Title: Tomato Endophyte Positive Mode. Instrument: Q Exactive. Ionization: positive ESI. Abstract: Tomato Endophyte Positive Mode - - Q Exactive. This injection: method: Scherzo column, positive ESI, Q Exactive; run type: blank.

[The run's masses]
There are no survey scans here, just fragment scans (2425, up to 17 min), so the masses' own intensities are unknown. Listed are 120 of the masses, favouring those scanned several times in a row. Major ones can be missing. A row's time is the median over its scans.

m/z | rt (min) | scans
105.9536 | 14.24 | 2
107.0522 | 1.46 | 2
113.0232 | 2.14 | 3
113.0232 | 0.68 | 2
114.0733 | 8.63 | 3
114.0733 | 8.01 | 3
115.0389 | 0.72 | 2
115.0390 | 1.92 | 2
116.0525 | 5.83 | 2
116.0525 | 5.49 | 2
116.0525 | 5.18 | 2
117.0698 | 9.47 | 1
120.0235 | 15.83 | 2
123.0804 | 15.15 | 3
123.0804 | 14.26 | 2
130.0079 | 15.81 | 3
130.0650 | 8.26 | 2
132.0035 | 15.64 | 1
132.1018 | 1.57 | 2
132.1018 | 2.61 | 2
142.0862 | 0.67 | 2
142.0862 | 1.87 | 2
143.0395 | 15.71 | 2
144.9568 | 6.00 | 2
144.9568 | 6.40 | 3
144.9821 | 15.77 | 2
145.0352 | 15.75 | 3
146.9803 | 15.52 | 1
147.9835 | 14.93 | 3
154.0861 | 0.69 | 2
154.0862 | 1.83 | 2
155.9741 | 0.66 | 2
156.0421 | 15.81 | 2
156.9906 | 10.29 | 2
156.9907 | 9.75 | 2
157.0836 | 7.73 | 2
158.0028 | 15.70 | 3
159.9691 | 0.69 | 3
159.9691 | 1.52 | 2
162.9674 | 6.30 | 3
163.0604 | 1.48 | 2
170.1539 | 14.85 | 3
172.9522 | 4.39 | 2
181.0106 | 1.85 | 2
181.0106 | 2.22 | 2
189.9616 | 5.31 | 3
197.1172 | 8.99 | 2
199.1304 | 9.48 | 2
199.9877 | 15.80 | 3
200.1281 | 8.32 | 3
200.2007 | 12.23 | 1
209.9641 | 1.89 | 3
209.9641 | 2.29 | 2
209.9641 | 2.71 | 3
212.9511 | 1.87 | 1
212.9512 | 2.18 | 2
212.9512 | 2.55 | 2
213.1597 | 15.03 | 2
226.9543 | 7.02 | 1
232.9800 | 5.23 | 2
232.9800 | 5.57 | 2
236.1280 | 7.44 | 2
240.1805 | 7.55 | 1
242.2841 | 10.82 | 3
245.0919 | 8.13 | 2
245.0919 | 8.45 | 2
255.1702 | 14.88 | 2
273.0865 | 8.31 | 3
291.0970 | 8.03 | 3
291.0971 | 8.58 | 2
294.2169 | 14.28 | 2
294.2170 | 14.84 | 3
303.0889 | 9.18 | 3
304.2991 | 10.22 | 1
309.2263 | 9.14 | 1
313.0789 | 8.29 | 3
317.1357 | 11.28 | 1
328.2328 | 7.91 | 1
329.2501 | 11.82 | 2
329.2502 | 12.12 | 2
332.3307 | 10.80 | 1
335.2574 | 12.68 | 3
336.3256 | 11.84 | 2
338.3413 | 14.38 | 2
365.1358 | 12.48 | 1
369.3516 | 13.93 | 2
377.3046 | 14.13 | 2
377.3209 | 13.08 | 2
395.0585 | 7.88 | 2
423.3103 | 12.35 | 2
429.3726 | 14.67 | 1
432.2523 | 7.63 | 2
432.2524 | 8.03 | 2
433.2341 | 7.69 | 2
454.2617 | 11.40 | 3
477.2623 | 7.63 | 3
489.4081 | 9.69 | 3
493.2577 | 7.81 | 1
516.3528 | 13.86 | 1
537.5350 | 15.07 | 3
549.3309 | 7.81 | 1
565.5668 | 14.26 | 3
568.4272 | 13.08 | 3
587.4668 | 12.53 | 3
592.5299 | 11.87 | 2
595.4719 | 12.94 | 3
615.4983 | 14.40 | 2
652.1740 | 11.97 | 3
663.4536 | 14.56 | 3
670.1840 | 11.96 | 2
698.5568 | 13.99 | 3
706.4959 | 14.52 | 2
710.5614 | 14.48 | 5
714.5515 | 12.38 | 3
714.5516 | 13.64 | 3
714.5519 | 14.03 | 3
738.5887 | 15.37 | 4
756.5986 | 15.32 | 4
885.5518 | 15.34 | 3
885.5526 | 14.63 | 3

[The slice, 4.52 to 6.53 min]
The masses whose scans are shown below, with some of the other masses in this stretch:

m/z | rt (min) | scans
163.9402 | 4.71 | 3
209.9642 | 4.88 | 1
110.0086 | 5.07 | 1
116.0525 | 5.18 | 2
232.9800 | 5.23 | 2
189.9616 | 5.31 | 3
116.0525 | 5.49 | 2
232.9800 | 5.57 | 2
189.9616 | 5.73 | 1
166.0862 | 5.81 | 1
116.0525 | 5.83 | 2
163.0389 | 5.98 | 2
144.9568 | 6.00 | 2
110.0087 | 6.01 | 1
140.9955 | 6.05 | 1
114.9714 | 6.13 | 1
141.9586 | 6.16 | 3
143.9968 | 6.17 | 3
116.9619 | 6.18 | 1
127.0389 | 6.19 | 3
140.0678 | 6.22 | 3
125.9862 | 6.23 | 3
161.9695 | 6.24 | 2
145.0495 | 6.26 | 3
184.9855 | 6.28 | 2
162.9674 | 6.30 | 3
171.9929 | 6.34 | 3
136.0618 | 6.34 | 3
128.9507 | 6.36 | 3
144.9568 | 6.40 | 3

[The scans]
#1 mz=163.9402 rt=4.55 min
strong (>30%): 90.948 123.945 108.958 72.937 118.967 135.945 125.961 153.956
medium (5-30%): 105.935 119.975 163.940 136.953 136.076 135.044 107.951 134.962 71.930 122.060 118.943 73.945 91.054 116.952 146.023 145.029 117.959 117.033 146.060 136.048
Reads as inorganic or metal-containing ion. Estimated probability 0.80.

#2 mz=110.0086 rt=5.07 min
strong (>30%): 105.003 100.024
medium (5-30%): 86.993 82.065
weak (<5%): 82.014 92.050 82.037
Probably not a sample metabolite as such: magnesium adduct ion, MgC3H4NO2+. Estimated probability 0.96.

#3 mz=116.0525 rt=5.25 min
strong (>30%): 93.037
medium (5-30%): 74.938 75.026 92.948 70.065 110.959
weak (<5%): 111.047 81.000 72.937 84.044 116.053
Tentative composition C5H10NS+. The call may need more than this one scan. Much of the strong signal is not assigned to this ion.

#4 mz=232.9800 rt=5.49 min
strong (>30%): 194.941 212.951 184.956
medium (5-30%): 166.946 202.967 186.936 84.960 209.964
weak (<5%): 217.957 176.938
Reads as inorganic or metal-containing ion. Estimated probability 0.80.

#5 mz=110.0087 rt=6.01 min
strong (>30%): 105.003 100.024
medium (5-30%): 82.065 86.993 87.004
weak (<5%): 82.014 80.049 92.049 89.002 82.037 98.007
Probably not a sample metabolite as such: magnesium adduct ion, MgC3H4NO2+. Estimated probability 0.96.

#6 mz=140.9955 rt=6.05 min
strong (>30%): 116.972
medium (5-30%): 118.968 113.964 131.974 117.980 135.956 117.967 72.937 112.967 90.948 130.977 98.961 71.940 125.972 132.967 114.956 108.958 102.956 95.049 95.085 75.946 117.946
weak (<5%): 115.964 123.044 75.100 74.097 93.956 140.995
Reads as inorganic or metal-containing ion. Estimated probability 0.80.

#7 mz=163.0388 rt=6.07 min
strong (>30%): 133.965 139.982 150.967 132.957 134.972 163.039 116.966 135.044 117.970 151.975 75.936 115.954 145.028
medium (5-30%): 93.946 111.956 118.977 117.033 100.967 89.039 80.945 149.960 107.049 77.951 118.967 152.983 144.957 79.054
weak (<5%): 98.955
Tentative composition C9H7O3+. Much of the strong signal is not assigned to this ion.

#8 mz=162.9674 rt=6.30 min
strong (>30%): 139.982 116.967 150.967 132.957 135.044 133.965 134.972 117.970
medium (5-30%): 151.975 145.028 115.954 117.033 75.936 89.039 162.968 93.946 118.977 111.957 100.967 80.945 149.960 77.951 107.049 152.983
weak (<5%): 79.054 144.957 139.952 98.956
Reads as inorganic or metal-containing ion. Estimated probability 0.80.

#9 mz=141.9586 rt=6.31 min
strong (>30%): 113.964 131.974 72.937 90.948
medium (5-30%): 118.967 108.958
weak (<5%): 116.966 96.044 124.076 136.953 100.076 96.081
Reads as inorganic or metal-containing ion. Estimated probability 0.80.

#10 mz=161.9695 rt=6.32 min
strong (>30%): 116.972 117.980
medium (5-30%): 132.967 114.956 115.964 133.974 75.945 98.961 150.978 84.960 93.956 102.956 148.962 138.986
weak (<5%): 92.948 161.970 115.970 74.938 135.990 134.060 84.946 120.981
Reads as inorganic or metal-containing ion. Estimated probability 0.80.

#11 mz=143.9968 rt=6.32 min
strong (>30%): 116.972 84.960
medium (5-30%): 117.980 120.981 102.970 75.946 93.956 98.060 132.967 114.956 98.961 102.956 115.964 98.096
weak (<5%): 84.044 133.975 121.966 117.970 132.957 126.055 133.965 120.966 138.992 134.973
Reads as inorganic or metal-containing ion. This scan alone may not settle the call. Estimated probability 0.78.

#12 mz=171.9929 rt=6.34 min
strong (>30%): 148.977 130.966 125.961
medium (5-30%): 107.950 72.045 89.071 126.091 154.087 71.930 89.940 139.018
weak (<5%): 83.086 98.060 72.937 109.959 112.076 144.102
Probably not a sample metabolite as such: iron adduct ion, FeC4H8N2O2+. Estimated probability 0.90.

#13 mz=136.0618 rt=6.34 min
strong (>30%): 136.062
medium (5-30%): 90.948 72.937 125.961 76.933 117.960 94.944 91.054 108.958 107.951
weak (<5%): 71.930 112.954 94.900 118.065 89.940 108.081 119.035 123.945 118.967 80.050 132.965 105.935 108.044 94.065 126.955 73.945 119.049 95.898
Tentative composition C5H6N5+.

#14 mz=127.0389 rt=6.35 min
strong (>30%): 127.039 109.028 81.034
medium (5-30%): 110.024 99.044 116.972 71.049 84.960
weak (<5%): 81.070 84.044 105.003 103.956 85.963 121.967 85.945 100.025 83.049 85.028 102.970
The ion is C6H7O3+. This scan alone may not settle the call. Estimated probability 0.98.
Annotated peaks: 71.049 C4H7O+ loss of C2O2; 81.034 C5H5O+ loss of CH2O2; 99.044 C5H7O2+ loss of CO; 109.028 C6H5O2+ loss of H2O; 127.039 C6H7O3+ (precursor)

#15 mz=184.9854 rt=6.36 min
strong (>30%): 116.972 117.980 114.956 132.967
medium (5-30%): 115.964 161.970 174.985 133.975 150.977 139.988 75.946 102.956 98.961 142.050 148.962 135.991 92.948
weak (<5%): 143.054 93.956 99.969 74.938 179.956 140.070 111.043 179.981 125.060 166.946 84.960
Reads as inorganic or metal-containing ion. Estimated probability 0.80.

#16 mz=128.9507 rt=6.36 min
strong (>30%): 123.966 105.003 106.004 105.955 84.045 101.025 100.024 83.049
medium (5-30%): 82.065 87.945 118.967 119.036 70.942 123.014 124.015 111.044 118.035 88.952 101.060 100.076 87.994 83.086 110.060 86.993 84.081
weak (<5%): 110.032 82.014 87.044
No annotation.

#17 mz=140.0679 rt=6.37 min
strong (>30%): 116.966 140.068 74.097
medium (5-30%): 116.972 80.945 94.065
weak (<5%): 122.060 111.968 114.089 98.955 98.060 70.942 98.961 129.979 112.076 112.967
Reads as inorganic or metal-containing ion. This scan alone may not settle the call. Estimated probability 0.74.

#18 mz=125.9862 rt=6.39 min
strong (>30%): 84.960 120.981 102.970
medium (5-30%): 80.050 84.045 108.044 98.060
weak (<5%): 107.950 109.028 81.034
Probably not a sample metabolite as such: calcium adduct ion, CaC3H4NO2+. Estimated probability 0.65.

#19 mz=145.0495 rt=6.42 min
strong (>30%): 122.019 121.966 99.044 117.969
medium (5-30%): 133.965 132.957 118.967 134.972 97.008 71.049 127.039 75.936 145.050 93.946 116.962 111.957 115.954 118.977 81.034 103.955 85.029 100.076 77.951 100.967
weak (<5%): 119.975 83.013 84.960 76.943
The ion is C6H9O4+. Much of the strong signal is not assigned to this ion.

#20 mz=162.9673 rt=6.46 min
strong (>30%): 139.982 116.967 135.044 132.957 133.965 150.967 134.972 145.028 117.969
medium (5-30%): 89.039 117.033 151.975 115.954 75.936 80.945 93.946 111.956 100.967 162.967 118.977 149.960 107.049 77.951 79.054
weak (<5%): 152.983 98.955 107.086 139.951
Reads as inorganic or metal-containing ion. This scan alone may not settle the call. Estimated probability 0.78.

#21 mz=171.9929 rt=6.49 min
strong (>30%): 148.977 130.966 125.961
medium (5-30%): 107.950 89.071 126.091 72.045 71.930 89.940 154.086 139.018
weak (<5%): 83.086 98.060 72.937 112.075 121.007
Probably not a sample metabolite as such: iron adduct ion, FeC4H8N2O2+. Estimated probability 0.90.

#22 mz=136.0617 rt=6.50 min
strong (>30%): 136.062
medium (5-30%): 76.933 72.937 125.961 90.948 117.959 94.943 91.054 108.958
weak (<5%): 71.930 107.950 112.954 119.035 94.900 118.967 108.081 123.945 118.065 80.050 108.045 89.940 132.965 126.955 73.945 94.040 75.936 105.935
Tentative composition C5H6N5+.

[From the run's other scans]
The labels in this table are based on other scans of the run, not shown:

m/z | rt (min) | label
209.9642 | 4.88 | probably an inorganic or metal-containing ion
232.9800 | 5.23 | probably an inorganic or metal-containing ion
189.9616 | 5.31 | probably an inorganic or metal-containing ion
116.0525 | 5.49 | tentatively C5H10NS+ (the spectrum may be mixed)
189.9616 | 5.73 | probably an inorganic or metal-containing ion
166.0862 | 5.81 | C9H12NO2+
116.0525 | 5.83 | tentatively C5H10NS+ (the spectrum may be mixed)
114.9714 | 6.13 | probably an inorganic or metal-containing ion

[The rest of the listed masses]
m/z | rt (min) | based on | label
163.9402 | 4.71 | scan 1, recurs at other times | probably an inorganic or metal-containing ion (perhaps background, or a peak's tail)
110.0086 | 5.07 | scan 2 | probably a magnesium adduct ion
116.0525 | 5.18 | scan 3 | tentatively C5H10NS+ (the spectrum may be mixed)
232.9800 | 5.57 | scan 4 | probably an inorganic or metal-containing ion
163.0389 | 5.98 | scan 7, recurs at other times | tentatively C9H7O3+ (the spectrum may be mixed) (perhaps background, or a peak's tail)
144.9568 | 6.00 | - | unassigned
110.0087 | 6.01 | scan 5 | probably a magnesium adduct ion
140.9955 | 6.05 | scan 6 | probably an inorganic or metal-containing ion
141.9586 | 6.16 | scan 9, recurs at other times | probably an inorganic or metal-containing ion (perhaps background, or a peak's tail)
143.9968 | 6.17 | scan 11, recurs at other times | probably an inorganic or metal-containing ion (perhaps background, or a peak's tail)
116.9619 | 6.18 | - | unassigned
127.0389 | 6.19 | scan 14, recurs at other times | probably C6H7O3+ (perhaps background, or a peak's tail)
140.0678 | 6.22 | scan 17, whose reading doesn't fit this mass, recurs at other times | unassigned (perhaps background, or a peak's tail)
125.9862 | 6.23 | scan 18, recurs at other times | probably a calcium adduct ion (perhaps background, or a peak's tail)
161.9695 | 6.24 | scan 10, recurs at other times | probably an inorganic or metal-containing ion (perhaps background, or a peak's tail)
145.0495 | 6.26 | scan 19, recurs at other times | probably C6H9O4+ (the spectrum may be mixed) (perhaps background, or a peak's tail)
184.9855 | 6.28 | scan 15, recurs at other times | probably an inorganic or metal-containing ion (perhaps background, or a peak's tail)
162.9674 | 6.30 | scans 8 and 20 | probably an inorganic or metal-containing ion
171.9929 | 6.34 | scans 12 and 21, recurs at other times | probably an iron adduct ion (perhaps background, or a peak's tail)
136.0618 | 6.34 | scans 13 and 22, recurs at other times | tentatively C5H6N5+ (perhaps background, or a peak's tail)
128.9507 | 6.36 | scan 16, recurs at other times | unassigned (perhaps background, or a peak's tail)
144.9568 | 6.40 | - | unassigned